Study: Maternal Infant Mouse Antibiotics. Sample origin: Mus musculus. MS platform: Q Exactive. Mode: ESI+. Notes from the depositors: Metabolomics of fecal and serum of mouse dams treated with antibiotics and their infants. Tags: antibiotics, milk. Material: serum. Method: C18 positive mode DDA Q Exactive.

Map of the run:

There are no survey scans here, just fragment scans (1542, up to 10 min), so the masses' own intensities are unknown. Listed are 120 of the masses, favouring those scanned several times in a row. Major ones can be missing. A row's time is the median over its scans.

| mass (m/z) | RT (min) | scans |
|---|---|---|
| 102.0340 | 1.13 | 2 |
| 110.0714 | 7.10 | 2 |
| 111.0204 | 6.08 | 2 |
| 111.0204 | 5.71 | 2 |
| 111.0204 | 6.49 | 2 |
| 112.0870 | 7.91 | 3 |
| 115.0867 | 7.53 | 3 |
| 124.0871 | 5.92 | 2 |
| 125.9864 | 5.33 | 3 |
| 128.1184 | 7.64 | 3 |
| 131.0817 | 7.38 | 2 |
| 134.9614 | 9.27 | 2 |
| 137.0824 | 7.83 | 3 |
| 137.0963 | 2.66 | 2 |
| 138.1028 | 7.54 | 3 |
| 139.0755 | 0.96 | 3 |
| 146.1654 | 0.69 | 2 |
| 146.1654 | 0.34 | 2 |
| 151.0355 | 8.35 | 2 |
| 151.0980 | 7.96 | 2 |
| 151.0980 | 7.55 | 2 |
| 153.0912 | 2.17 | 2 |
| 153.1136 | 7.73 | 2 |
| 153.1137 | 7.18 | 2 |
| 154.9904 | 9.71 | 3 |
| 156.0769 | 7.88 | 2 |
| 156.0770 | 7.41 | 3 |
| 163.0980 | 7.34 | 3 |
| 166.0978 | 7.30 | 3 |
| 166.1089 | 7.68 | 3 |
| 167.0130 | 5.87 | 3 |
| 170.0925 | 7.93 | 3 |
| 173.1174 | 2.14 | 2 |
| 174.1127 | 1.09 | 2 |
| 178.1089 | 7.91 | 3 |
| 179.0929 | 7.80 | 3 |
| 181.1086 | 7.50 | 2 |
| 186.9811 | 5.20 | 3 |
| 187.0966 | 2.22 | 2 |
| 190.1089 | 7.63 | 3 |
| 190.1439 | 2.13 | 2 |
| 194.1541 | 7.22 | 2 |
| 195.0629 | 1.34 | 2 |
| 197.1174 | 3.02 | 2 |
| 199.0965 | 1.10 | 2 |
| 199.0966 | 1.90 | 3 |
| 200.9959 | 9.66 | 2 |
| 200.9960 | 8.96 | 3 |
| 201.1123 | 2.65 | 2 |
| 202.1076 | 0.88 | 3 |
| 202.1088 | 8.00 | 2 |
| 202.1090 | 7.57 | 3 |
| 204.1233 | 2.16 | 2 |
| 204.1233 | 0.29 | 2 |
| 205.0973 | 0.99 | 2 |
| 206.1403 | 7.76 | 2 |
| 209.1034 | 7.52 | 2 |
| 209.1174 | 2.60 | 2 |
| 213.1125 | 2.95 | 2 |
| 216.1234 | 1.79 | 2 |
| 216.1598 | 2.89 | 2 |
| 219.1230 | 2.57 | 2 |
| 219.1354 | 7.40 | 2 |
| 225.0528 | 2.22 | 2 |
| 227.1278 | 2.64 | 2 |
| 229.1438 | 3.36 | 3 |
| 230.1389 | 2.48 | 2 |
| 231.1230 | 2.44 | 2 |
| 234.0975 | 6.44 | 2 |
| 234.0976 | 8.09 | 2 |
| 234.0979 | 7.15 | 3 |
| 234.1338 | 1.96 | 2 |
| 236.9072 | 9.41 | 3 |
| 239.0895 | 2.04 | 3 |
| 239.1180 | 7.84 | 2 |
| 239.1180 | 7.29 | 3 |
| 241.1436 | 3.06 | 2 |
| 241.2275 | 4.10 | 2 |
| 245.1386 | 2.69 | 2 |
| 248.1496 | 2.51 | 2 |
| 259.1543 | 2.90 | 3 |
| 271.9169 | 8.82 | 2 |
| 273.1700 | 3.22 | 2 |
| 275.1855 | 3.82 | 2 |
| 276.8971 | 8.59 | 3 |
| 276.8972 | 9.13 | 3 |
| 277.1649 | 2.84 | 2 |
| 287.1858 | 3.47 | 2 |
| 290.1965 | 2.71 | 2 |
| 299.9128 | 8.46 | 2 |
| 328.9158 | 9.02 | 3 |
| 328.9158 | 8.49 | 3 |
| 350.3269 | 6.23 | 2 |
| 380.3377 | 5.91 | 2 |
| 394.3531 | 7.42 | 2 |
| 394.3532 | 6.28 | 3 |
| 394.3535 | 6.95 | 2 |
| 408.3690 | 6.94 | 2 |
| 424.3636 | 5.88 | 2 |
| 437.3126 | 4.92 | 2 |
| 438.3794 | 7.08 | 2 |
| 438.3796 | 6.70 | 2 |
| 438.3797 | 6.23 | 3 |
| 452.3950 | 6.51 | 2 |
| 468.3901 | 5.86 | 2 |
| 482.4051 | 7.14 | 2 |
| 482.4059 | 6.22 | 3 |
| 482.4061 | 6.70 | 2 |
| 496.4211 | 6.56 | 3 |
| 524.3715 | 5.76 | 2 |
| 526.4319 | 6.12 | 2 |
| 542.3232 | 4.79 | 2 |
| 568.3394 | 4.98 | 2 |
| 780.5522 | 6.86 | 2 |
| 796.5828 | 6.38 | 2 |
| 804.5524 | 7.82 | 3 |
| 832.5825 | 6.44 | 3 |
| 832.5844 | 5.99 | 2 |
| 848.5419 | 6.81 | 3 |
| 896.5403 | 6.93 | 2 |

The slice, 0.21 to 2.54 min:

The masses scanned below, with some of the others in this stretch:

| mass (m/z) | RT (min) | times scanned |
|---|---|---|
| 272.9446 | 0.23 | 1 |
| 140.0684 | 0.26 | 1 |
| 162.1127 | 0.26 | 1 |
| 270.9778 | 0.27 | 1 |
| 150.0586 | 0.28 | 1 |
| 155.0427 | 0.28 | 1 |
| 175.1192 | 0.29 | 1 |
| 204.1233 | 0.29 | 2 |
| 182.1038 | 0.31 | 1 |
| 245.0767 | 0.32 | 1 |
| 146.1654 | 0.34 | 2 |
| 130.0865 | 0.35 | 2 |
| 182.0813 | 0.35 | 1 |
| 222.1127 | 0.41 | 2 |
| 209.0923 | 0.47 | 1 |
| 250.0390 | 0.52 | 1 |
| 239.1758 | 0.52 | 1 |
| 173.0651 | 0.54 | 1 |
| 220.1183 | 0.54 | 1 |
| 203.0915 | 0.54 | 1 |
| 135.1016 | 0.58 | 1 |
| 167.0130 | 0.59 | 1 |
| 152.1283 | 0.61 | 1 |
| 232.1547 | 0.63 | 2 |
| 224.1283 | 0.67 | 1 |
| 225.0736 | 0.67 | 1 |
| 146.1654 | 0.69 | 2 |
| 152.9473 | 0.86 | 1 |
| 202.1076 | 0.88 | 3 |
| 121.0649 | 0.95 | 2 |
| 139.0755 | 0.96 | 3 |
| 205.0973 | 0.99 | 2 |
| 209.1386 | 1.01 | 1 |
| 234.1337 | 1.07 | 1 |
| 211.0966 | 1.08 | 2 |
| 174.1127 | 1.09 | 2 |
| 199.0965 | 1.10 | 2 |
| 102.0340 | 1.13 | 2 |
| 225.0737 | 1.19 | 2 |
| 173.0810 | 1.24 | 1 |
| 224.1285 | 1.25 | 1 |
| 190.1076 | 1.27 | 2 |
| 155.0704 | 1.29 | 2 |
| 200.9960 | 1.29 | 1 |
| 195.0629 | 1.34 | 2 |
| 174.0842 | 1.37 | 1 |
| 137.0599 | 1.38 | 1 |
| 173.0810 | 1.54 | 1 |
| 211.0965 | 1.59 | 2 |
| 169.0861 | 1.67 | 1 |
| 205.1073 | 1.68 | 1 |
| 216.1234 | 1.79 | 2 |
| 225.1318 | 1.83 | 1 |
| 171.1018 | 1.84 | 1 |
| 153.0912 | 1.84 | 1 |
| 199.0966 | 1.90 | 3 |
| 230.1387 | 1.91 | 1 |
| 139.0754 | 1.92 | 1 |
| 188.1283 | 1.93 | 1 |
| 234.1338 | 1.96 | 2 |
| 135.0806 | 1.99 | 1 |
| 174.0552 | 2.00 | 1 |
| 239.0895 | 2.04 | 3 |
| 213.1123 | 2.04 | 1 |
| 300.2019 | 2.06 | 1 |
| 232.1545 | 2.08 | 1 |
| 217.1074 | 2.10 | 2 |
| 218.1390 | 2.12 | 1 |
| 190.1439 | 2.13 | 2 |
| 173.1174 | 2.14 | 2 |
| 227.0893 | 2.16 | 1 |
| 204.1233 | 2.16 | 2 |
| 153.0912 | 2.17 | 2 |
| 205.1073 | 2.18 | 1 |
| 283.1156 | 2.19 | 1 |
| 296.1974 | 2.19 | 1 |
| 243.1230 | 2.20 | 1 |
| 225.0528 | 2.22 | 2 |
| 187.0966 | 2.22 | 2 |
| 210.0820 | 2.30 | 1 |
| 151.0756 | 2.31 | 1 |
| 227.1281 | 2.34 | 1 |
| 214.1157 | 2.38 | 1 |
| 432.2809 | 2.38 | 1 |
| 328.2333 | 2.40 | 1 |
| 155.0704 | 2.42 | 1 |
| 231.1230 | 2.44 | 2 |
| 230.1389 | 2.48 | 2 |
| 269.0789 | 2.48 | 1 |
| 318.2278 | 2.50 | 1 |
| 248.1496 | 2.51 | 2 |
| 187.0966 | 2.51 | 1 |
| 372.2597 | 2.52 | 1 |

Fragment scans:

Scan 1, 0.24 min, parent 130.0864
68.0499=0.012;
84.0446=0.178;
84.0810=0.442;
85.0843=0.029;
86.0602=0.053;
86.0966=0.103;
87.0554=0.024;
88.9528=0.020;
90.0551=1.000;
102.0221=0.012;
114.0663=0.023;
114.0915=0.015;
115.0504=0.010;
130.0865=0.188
Ion formula C6H12NO2+; adduct and structure open. Estimated probability 1.00.
Peaks:
84.0446 C4H6NO+
84.0810 C5H10N+
86.0602 C4H8NO+
86.0966 C5H12N+
90.0551 C3H8NO2+
130.0865 precursor

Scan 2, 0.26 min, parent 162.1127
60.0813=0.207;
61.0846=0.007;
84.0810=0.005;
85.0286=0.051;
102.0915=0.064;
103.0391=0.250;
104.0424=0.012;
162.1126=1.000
Ion formula C7H16NO3+; adduct and structure open. Estimated probability 1.00.
Peaks:
60.0813 C3H10N+
85.0286 C4H5O2+
102.0915 C5H12NO+
103.0391 C4H7O3+
162.1126 precursor

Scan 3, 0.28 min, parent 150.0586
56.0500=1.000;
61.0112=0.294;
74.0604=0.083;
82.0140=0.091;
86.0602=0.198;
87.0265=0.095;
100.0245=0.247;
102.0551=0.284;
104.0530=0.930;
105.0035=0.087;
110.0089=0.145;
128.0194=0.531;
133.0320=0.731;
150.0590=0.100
Methionine, CSCCC(N)C(=O)O; C5H11NO2S, [M+H]+. No standard was run. Estimated probability 0.94.
Ranked candidates for C5H11NO2S [M+H]+:
Methionine, CSCCC(N)C(=O)O 0.94
not listed 0.06
Peaks:
56.0500 C3H6N+
61.0112 C2H5S+
74.0604 C3H8NO+
86.0602 C4H8NO+
87.0265 C4H7S+
102.0551 C4H8NO2+
104.0530 C4H10NS+
133.0320 C5H9O2S+
150.0590 precursor

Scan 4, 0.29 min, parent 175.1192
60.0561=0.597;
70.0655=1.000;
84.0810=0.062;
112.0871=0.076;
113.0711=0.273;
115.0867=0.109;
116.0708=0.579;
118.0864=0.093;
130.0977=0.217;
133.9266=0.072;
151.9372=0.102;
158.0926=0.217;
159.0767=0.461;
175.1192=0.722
C6H14N4O2, [M+H]+: Arginine or an isomer (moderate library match). N=C(N)NCCCC(N)C(=O)O.
Peaks:
70.0655 C4H8N+
112.0871 C5H10N3+
113.0711 C5H9N2O+
115.0867 C5H11N2O+
116.0708 C5H10NO2+
130.0977 C5H12N3O+
158.0926 C6H12N3O2+
175.1192 precursor

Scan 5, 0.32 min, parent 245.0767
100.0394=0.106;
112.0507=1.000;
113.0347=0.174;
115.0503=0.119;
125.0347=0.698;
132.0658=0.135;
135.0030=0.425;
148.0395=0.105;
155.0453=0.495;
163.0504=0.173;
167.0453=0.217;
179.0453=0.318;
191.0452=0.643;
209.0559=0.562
Ion formula C9H13N2O6+; adduct and structure open. Estimated probability 1.00.
Peaks:
100.0394 C4H6NO2+
113.0347 C4H5N2O2+
115.0503 C4H7N2O2+
125.0347 C5H5N2O2+
132.0658 C5H10NO3+
135.0030 C2H3N2O5+
148.0395 C8H6NO2+
155.0453 C6H7N2O3+
163.0504 C8H7N2O2+
167.0453 C7H7N2O3+
179.0453 C8H7N2O3+
191.0452 C9H7N2O3+
209.0559 C9H9N2O4+

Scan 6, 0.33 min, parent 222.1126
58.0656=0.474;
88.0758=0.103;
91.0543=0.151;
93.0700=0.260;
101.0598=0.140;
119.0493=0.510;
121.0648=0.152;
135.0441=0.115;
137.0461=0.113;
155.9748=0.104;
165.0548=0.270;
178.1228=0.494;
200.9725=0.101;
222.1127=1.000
Ion formula C12H16NO3+; adduct and structure open. Estimated probability 1.00.
Peaks:
58.0656 C3H8N+
88.0758 C4H10NO+
91.0543 C7H7+
93.0700 C7H9+
101.0598 C5H9O2+
119.0493 C8H7O+
121.0648 C8H9O+
135.0441 C8H7O2+
165.0548 C9H9O3+
178.1228 C11H16NO+
222.1127 precursor

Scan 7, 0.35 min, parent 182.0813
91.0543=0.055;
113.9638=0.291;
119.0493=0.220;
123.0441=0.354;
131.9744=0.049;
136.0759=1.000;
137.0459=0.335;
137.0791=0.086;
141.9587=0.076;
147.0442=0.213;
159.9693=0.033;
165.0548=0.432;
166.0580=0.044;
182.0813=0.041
Tyrosine, NC(Cc1ccc(O)cc1)C(=O)O; C9H11NO3, [M+H]+. No standard was run. Estimated probability 0.91.
Ranked candidates for C9H11NO3 [M+H]+:
Tyrosine, NC(Cc1ccc(O)cc1)C(=O)O 0.91
not listed 0.09
Peaks:
91.0543 C7H7+ benzyl/tropylium
119.0493 C8H7O+
123.0441 C7H7O2+
136.0759 C8H10NO+ tyrosine immonium
147.0442 C9H7O2+
165.0548 C9H9O3+
182.0813 precursor

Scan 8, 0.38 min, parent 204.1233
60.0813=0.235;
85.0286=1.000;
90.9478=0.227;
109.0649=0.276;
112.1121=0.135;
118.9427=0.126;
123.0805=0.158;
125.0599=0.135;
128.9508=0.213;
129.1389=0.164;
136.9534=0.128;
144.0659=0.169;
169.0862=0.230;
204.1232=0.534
Ion formula C9H18NO4+; adduct and structure open. Estimated probability 1.00.
Peaks:
60.0813 C3H10N+
85.0286 C4H5O2+
109.0649 C7H9O+
112.1121 C7H14N+
123.0805 C8H11O+
125.0599 C7H9O2+
144.0659 C6H10NO3+
169.0862 C9H13O3+
204.1232 precursor

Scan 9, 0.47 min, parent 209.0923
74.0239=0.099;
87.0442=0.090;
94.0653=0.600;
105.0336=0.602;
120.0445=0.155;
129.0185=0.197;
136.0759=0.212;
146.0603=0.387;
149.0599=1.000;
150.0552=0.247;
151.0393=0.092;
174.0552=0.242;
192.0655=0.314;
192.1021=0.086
Kynurenine, Nc1ccccc1C(=O)CC(N)C(=O)O; C10H12N2O3, [M+H]+. No standard was run. Estimated probability 0.93.
Ranked candidates for C10H12N2O3 [M+H]+:
Kynurenine, Nc1ccccc1C(=O)CC(N)C(=O)O 0.93
not listed 0.07
Peaks:
74.0239 C2H4NO2+
87.0442 C4H7O2+
94.0653 C6H8N+
105.0336 C7H5O+ benzoyl
120.0445 C7H6NO+
136.0759 C8H10NO+
146.0603 C9H8NO+
149.0599 C9H9O2+
150.0552 C8H8NO2+
151.0393 C8H7O3+
174.0552 C10H8NO2+
192.0655 C10H10NO3+

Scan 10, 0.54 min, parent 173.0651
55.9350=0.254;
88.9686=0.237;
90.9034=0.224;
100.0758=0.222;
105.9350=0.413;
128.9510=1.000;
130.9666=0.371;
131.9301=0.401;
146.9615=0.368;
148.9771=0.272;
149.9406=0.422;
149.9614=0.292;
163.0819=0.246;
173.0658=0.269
Formula: undetermined. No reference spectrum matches.

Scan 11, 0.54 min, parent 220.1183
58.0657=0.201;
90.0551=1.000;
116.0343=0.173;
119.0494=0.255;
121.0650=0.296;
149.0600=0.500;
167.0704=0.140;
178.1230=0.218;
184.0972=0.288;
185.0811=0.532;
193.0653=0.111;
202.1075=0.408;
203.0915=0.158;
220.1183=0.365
Tentatively pantothenic acid, CC(C)(CO)C(O)C(=O)NCCC(=O)O (C9H17NO5, [M+H]+). Estimated probability 0.59.
Ranked candidates for C9H17NO5 [M+H]+:
pantothenic acid, CC(C)(CO)C(O)C(=O)NCCC(=O)O 0.59
CC(C)(CO)C(O)C(=O)OCCC(N)=O 0.05
not listed 0.36
Peaks:
58.0657 C3H8N+
90.0551 C3H8NO2+
116.0343 C4H6NO3+
119.0494 C8H7O+
121.0650 C8H9O+
149.0600 C9H9O2+
167.0704 C9H11O3+
184.0972 C9H14NO3+
185.0811 C9H13O4+
202.1075 C9H16NO4+
203.0915 C9H15O5+
220.1183 precursor

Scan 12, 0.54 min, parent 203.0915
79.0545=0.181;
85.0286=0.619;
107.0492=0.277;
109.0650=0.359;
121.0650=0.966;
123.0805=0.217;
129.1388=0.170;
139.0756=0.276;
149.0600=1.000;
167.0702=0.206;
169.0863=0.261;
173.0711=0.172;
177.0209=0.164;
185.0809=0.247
Elutes with scan 11, and together they fit one molecule, C9H17NO5, as [M+H]+ there and [M+H-NH3]+ here. That would make the ion C9H15O5+.
Peaks:
79.0545 C6H7+
85.0286 C4H5O2+
107.0492 C7H7O+
109.0650 C7H9O+
121.0650 C8H9O+
123.0805 C8H11O+
139.0756 C8H11O2+
149.0600 C9H9O2+
167.0702 C9H11O3+
185.0809 C9H13O4+

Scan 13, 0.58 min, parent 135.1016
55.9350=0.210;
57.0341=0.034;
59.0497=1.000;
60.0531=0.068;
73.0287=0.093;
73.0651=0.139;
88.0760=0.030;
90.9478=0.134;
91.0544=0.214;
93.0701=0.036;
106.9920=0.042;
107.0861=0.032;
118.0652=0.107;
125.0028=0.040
C6H15O3+; most likely C6H14O3 as [M+H]+. No structure assigned. Estimated probability 0.96. Class: Organooxygen compounds.
Ranked candidates for C6H14O3 [M+H]+:
Diglyme, COCCOCCOC 0.44
poly(propylene glycol) macromolecule, CC(O)COC(C)CO 0.04
not listed 0.52
Peaks:
59.0497 C3H7O+
73.0287 C3H5O2+
73.0651 C4H9O+

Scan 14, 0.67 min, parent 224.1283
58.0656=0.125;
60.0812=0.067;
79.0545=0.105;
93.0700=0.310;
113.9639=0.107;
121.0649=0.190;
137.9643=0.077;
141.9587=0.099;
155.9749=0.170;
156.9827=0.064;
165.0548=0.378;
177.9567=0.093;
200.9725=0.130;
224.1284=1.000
Ion formula C12H18NO3+; adduct and structure open. Estimated probability 1.00.
Peaks:
58.0656 C3H8N+
60.0812 C3H10N+
79.0545 C6H7+
93.0700 C7H9+
121.0649 C8H9O+
165.0548 C9H9O3+
224.1284 precursor

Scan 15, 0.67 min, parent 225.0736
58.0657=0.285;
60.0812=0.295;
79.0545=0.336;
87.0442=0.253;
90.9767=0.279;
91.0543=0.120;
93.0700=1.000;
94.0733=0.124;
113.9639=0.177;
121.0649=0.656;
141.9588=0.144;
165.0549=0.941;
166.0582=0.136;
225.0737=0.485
Ion formula C9H14NaO5+; adduct and structure open. This ion alone may not settle the call. Estimated probability 0.97.
Peaks:
79.0545 C6H7+
87.0442 C4H7O2+
91.0543 C7H7+
93.0700 C7H9+
121.0649 C8H9O+
165.0549 C9H9O3+
225.0737 precursor

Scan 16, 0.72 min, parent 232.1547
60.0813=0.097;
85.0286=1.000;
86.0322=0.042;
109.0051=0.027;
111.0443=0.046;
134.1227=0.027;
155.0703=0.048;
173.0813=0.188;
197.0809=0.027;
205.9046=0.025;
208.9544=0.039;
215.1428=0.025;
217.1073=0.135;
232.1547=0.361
Fragments are those of a acylcarnitine. Mass fits CAR 4:0, C11H21NO4, as [M+H]+.
Peaks:
60.0813 C3H10N+
85.0286 C4H5O2+
111.0443 C6H7O2+
155.0703 C8H11O3+
173.0813 C8H13O4+
232.1547 precursor

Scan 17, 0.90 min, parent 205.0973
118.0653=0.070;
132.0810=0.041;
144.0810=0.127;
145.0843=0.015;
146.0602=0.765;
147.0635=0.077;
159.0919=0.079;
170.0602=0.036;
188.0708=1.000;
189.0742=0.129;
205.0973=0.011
[M+H]+, C11H12N2O2, NC(Cc1c[nH]c2ccccc12)C(=O)O, Tryptophan [level 2] Alternative with the same formula: O=C(O)CNCc1c[nH]c2ccccc12.
Peaks:
118.0653 C8H8N+
132.0810 C9H10N+
144.0810 C10H10N+
146.0602 C9H8NO+
159.0919 C10H11N2+
170.0602 C11H8NO+
188.0708 C11H10NO2+
205.0973 precursor

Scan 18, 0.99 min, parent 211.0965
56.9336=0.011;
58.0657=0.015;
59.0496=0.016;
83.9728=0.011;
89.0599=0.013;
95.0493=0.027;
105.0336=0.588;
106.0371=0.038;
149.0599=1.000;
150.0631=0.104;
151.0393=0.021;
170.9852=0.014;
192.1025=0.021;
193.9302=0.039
C11H15O4+; most likely C11H14O4 as [M+H]+. No structure assigned. Estimated probability 1.00.
Ranked candidates for C11H14O4 [M+H]+:
2-(2-Hydroxyethoxy)ethyl benzoate, O=C(OCCOCCO)c1ccccc1 0.57
not listed 0.43
Peaks:
105.0336 C7H5O+
149.0599 C9H9O2+

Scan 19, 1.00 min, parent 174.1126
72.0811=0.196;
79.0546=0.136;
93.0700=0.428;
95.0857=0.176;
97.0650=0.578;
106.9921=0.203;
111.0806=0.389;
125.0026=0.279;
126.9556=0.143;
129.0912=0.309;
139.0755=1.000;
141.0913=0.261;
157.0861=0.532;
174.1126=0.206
C8H16NO3+; most likely C8H12O3 as [M+NH4]+. No structure assigned. Estimated probability 0.92.
Peaks:
79.0546 C6H7+
93.0700 C7H9+
95.0857 C7H11+
97.0650 C6H9O+
111.0806 C7H11O+
129.0912 C7H13O2+
139.0755 C8H11O2+
157.0861 C8H13O3+
174.1126 precursor

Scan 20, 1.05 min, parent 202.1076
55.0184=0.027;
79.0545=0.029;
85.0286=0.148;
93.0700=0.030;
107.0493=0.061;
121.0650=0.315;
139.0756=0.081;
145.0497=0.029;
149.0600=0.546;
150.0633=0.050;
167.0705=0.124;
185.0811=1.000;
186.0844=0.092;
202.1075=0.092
Ion formula C9H16NO4+; adduct and structure open. Estimated probability 1.00.
Peaks:
85.0286 C4H5O2+
107.0493 C7H7O+
121.0650 C8H9O+
139.0756 C8H11O2+
149.0600 C9H9O2+
167.0705 C9H11O3+
185.0811 C9H13O4+
202.1075 precursor

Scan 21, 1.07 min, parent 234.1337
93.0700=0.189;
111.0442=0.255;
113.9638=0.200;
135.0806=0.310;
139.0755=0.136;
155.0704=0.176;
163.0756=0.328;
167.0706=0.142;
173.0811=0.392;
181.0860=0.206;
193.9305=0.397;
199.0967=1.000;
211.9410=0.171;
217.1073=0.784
C10H20NO5+; most likely C10H16O5 as [M+NH4]+. No structure assigned. Estimated probability 0.93.
Ranked candidates for C10H16O5 [M+NH4]+:
Decarestrictine M, CC(O)CC1OC(=O)CC2CC(O)C1O2 0.11
CC1CC(C(O)CC2OCCO2)OC1=O 0.05
not listed 0.84
Peaks:
93.0700 C7H9+
111.0442 C6H7O2+
135.0806 C9H11O+
139.0755 C8H11O2+
155.0704 C8H11O3+
163.0756 C10H11O2+
167.0706 C9H11O3+
173.0811 C8H13O4+
181.0860 C10H13O3+
199.0967 C10H15O4+
217.1073 C10H17O5+

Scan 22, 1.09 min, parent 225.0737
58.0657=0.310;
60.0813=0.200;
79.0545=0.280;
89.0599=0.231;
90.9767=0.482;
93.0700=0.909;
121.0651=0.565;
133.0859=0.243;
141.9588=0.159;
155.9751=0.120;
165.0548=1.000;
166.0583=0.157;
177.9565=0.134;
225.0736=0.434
Ion formula C9H14NaO5+; adduct and structure open. This ion alone may not settle the call. Estimated probability 0.96.
Peaks:
79.0545 C6H7+
89.0599 C4H9O2+
93.0700 C7H9+
121.0651 C8H9O+
133.0859 C6H13O3+
165.0548 C9H9O3+
225.0736 precursor

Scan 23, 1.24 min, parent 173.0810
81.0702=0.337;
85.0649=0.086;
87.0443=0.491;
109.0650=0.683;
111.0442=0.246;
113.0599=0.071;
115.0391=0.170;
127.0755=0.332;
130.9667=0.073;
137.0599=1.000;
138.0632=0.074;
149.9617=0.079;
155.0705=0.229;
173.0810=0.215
Ion formula C8H13O4+; adduct and structure open. Estimated probability 0.97.
Peaks:
81.0702 C6H9+
85.0649 C5H9O+
87.0443 C4H7O2+
109.0650 C7H9O+
111.0442 C6H7O2+
113.0599 C6H9O2+
115.0391 C5H7O3+
127.0755 C7H11O2+
137.0599 C8H9O2+
155.0705 C8H11O3+
173.0810 precursor

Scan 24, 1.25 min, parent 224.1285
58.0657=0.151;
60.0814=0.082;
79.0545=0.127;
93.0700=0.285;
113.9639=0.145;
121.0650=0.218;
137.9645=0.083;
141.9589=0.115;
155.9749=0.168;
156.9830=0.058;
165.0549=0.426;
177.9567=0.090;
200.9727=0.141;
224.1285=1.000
Ion formula C12H18NO3+; adduct and structure open. Estimated probability 1.00.
Peaks:
58.0657 C3H8N+
60.0814 C3H10N+
79.0545 C6H7+
93.0700 C7H9+
121.0650 C8H9O+
165.0549 C9H9O3+
224.1285 precursor

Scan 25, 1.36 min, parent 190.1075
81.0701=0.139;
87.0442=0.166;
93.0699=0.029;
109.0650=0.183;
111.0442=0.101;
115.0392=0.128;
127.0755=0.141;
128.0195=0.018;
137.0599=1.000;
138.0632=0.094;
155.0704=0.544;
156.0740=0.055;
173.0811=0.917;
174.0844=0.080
Ion formula C8H16NO4+; adduct and structure open. Estimated probability 1.00.
Peaks:
81.0701 C6H9+
87.0442 C4H7O2+
109.0650 C7H9O+
111.0442 C6H7O2+
115.0392 C5H7O3+
127.0755 C7H11O2+
137.0599 C8H9O2+
155.0704 C8H11O3+
173.0811 C8H13O4+

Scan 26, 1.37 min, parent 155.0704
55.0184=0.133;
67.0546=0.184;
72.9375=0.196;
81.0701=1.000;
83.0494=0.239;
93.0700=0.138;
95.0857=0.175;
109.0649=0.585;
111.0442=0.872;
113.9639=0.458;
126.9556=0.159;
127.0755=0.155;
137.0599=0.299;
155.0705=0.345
Ion formula C8H11O3+; adduct and structure open. Estimated probability 1.00.
Peaks:
55.0184 C3H3O+
67.0546 C5H7+
81.0701 C6H9+
83.0494 C5H7O+
93.0700 C7H9+
109.0649 C7H9O+
111.0442 C6H7O2+
127.0755 C7H11O2+
137.0599 C8H9O2+
155.0705 precursor

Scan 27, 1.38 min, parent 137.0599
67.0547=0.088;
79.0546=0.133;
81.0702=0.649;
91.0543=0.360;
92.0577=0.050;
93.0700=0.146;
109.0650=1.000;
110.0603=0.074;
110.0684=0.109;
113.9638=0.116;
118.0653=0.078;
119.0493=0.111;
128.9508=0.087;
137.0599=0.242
Ion formula C8H9O2+; adduct and structure open. Estimated probability 1.00.
Peaks:
67.0547 C5H7+
79.0546 C6H7+
81.0702 C6H9+
91.0543 C7H7+
93.0700 C7H9+
109.0650 C7H9O+
119.0493 C8H7O+
137.0599 precursor

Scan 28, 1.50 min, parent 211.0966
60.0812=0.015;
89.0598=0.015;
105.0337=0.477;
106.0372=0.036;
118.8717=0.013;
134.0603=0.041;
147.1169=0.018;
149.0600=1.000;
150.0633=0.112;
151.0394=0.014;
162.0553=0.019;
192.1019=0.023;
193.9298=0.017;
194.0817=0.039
C11H15O4+; most likely C11H14O4 as [M+H]+. No structure assigned. Estimated probability 0.99.
Ranked candidates for C11H14O4 [M+H]+:
2-(2-Hydroxyethoxy)ethyl benzoate, O=C(OCCOCCO)c1ccccc1 0.57
not listed 0.43
Peaks:
105.0337 C7H5O+
149.0600 C9H9O2+

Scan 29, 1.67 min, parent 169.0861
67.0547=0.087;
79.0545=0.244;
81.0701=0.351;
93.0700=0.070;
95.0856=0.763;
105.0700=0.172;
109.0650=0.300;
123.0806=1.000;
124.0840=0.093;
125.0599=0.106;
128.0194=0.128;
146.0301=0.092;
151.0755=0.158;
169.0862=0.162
Ion formula C9H13O3+; adduct and structure open. Estimated probability 1.00.
Peaks:
67.0547 C5H7+
79.0545 C6H7+
81.0701 C6H9+
93.0700 C7H9+
95.0856 C7H11+
105.0700 C8H9+
109.0650 C7H9O+
123.0806 C8H11O+
125.0599 C7H9O2+
151.0755 C9H11O2+
169.0862 precursor

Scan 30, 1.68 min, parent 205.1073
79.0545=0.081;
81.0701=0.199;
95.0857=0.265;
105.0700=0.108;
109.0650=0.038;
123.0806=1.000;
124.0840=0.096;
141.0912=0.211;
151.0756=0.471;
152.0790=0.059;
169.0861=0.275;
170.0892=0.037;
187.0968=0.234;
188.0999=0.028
C9H17O5+; most likely C9H16O5 as [M+H]+. No structure assigned. Estimated probability 0.97.
Peaks:
79.0545 C6H7+
81.0701 C6H9+
95.0857 C7H11+
105.0700 C8H9+
123.0806 C8H11O+
141.0912 C8H13O2+
151.0756 C9H11O2+
169.0861 C9H13O3+
187.0968 C9H15O4+

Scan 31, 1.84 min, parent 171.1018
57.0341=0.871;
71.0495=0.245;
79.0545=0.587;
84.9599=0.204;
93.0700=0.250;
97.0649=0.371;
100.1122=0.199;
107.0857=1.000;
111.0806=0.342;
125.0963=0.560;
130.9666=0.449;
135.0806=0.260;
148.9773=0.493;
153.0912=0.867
C9H15O3+; most likely C9H14O3 as [M+H]+. No structure assigned. Estimated probability 0.97.
Peaks:
57.0341 C3H5O+
71.0495 C4H7O+
79.0545 C6H7+
93.0700 C7H9+
97.0649 C6H9O+
107.0857 C8H11+
111.0806 C7H11O+
125.0963 C8H13O+
135.0806 C9H11O+
153.0912 C9H13O2+

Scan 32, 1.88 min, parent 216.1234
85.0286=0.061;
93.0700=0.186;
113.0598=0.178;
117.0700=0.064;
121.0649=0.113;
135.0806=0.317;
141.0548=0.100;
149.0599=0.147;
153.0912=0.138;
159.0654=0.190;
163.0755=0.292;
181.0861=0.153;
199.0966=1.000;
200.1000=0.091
Ion formula C10H18NO4+; adduct and structure open. Estimated probability 1.00.
Peaks:
85.0286 C4H5O2+
93.0700 C7H9+
113.0598 C6H9O2+
117.0700 C9H9+
121.0649 C8H9O+
135.0806 C9H11O+
141.0548 C7H9O3+
149.0599 C9H9O2+
153.0912 C9H13O2+
159.0654 C7H11O4+
163.0755 C10H11O2+
181.0861 C10H13O3+
199.0966 C10H15O4+

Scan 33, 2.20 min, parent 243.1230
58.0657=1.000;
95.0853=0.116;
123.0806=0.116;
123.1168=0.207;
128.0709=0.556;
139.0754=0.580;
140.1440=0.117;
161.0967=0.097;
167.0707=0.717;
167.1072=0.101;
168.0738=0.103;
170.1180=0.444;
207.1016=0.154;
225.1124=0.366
Ion formula C12H19O5+; adduct and structure open. This ion alone may not settle the call. Estimated probability 0.95.
Peaks:
95.0853 C7H11+
123.0806 C8H11O+
123.1168 C9H15+
139.0754 C8H11O2+
161.0967 C11H13O+
167.0707 C9H11O3+
167.1072 C10H15O2+
207.1016 C12H15O3+
225.1124 C12H17O4+

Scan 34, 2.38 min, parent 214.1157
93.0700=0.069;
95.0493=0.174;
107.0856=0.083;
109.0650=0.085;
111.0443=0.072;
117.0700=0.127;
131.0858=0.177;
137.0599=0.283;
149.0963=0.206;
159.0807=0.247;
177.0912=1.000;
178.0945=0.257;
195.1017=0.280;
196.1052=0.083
C11H17O4+; most likely C11H16O4 as [M+H]+. No structure assigned. The selected precursor is its M+1 isotope peak. Estimated probability 0.72.

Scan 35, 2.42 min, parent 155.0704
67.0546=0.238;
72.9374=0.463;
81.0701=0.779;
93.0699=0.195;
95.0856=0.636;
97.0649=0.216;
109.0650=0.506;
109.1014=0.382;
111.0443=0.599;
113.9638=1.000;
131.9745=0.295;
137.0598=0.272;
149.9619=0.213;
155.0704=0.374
Ion formula C8H11O3+; adduct and structure open. Estimated probability 0.96.
Peaks:
67.0546 C5H7+
81.0701 C6H9+
93.0699 C7H9+
97.0649 C6H9O+
109.0650 C7H9O+
111.0443 C6H7O2+
137.0598 C8H9O2+
155.0704 precursor

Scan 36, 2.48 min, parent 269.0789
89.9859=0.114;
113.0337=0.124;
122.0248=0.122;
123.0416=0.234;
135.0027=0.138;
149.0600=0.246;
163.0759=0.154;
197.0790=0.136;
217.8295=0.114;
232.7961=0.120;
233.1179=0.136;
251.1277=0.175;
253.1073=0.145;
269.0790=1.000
Ion formula C11H18KO5+; adduct and structure open. This ion alone may not settle the call.

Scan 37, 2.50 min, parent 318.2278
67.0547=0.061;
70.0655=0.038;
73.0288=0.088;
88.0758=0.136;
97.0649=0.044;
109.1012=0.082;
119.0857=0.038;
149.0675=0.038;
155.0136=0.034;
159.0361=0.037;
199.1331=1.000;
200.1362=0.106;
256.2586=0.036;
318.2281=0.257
Ranked ion formulas (unconfirmed): C16H32NO5+, score 0.73. The first would be C16H31NO5 as [M+H]+. Assuming C16H32NO5+: peaks explained: 199.1331 C11H19O3+, 109.1012 C8H13+, 97.0649 C6H9O+, 88.0758 C4H10NO+, 73.0288 C3H5O2+, 67.0547 C5H7+. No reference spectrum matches.

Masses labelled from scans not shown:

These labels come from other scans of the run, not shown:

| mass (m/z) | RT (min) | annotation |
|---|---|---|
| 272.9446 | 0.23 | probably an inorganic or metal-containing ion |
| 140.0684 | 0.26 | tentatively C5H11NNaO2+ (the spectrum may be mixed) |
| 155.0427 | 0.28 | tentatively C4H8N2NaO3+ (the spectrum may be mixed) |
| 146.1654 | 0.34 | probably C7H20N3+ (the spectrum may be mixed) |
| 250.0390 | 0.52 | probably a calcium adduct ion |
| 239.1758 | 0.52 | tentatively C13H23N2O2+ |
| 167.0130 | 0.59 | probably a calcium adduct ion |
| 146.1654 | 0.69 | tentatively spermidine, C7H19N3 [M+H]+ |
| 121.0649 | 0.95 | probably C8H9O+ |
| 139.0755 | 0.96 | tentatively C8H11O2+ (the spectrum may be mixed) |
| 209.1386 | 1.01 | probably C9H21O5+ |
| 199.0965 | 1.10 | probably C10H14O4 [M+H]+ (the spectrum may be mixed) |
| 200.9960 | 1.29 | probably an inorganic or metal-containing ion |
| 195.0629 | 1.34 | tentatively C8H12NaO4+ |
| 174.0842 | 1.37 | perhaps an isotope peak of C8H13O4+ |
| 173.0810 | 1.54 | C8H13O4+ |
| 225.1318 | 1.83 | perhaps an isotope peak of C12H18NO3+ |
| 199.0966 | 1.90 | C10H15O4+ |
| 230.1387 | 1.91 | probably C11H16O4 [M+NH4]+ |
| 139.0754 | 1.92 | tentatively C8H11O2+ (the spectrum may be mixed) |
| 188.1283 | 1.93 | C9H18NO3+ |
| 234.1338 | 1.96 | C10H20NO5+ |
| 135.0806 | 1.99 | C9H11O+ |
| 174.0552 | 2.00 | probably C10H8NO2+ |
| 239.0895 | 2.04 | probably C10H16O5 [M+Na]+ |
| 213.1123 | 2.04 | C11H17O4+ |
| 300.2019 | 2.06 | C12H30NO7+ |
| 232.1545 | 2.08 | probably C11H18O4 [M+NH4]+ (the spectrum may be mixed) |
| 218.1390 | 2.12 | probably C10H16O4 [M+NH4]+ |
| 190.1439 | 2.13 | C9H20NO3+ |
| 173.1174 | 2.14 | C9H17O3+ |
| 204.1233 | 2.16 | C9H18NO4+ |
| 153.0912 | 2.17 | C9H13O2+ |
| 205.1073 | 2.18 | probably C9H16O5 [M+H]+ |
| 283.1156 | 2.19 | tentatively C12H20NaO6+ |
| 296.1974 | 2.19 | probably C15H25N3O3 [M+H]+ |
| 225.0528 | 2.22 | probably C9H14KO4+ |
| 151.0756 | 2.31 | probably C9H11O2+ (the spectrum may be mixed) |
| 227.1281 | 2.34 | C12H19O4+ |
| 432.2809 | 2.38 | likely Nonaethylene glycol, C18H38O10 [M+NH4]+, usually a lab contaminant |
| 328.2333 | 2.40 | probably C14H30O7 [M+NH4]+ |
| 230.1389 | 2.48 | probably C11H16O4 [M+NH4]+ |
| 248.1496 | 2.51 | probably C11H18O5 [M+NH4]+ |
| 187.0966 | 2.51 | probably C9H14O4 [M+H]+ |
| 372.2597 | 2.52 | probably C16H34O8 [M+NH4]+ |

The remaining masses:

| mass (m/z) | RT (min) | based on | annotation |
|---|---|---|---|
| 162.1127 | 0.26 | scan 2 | C7H16NO3+ |
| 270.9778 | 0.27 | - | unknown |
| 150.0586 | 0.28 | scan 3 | Methionine, C5H11NO2S [M+H]+ |
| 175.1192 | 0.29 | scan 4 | tentatively Arginine or an isomer, C6H14N4O2 [M+H]+ |
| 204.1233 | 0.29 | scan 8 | C9H18NO4+ |
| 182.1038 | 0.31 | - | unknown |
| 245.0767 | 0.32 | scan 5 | C9H13N2O6+ |
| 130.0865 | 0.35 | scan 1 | C6H12NO2+ |
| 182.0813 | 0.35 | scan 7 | Tyrosine, C9H11NO3 [M+H]+ |
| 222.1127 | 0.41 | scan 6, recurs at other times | C12H16NO3+ (perhaps background, or a peak's tail) |
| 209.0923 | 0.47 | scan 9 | Kynurenine, C10H12N2O3 [M+H]+ |
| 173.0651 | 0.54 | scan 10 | unknown |
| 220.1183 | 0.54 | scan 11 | tentatively pantothenic acid, C9H17NO5 [M+H]+ |
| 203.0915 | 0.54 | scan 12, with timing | probably [M+H-NH3]+ of the molecule that gives 220.1183 (tentatively pantothenic acid) |
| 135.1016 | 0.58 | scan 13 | probably C6H14O3 [M+H]+ |
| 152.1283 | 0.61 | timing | probably [M+NH4]+ of the molecule that gives 135.1016 (C6H14O3) |
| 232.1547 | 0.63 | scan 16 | CAR 4:0, C11H21NO4 [M+H]+ |
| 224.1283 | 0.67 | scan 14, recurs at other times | C12H18NO3+ (perhaps background, or a peak's tail) |
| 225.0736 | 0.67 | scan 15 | probably C9H14NaO5+ |
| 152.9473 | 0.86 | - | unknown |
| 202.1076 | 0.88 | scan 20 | C9H16NO4+ |
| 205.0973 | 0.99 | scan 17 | putatively Tryptophan or an isomer, C11H12N2O2 [M+H]+ |
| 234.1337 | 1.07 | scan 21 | probably C10H16O5 [M+NH4]+ |
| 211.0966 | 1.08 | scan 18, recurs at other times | probably C11H14O4 [M+H]+ (perhaps background, or a peak's tail) |
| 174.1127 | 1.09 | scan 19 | probably C8H12O3 [M+NH4]+ |
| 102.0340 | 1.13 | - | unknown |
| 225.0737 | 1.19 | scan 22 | probably C9H14NaO5+ |
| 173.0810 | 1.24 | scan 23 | C8H13O4+ |
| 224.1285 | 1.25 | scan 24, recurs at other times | C12H18NO3+ (perhaps background, or a peak's tail) |
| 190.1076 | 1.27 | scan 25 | C8H16NO4+ |
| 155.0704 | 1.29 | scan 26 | C8H11O3+ |
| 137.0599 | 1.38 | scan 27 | C8H9O2+ |
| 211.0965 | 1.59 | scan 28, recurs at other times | probably C11H14O4 [M+H]+ (perhaps background, or a peak's tail) |
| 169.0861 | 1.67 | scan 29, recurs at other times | C9H13O3+ (perhaps background, or a peak's tail) |
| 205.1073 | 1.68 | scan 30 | probably C9H16O5 [M+H]+ |
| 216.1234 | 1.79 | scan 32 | C10H18NO4+ |
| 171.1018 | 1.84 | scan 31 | probably C9H14O3 [M+H]+ |
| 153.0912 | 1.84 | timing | probably [M+H-H2O]+ of the molecule that gives 171.1018 (C9H14O3) |
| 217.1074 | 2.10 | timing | probably [M+H]+ of the molecule that gives 239.0895 (C10H16O5) |
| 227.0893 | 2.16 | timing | probably [M+Na]+ of the molecule that gives 205.1073 (C9H16O5) |
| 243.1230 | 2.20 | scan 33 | probably C12H19O5+ |
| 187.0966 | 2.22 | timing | probably [M+H-H2O]+ of the molecule that gives 205.1073 (C9H16O5) |
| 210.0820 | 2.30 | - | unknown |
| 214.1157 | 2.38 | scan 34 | perhaps an isotope peak of C11H17O4+ |
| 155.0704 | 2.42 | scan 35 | C8H11O3+ |
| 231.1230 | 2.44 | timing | probably [M+H]+ of the molecule that gives 248.1496 (C11H18O5) |
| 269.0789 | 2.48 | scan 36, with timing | probably [M+K]+ of the molecule that gives 248.1496 (C11H18O5) |
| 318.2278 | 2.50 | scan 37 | unknown |

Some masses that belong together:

- At 0.54 min, 2 masses probably come from one molecule, tentatively pantothenic acid (C9H17NO5): 220.1183 [M+H]+ and 203.0915 [M+H-NH3]+.
- At 0.58 min, 2 masses probably come from one molecule, C6H14O3: 135.1016 [M+H]+ and 152.1283 [M+NH4]+.
- At 1.84 min, 2 masses probably come from one molecule, C9H14O3: 171.1018 [M+H]+ and 153.0912 [M+H-H2O]+.
- At 2.04 min, 2 masses probably come from one molecule, C10H16O5: 239.0895 [M+Na]+ and 217.1074 [M+H]+.
- At 2.18 min, 3 masses probably come from one molecule, C9H16O5: 205.1073 [M+H]+, 227.0893 [M+Na]+ and 187.0966 [M+H-H2O]+.
- At 2.51 min, 3 masses probably come from one molecule, C11H18O5: 248.1496 [M+NH4]+, 231.1230 [M+H]+ and 269.0789 [M+K]+.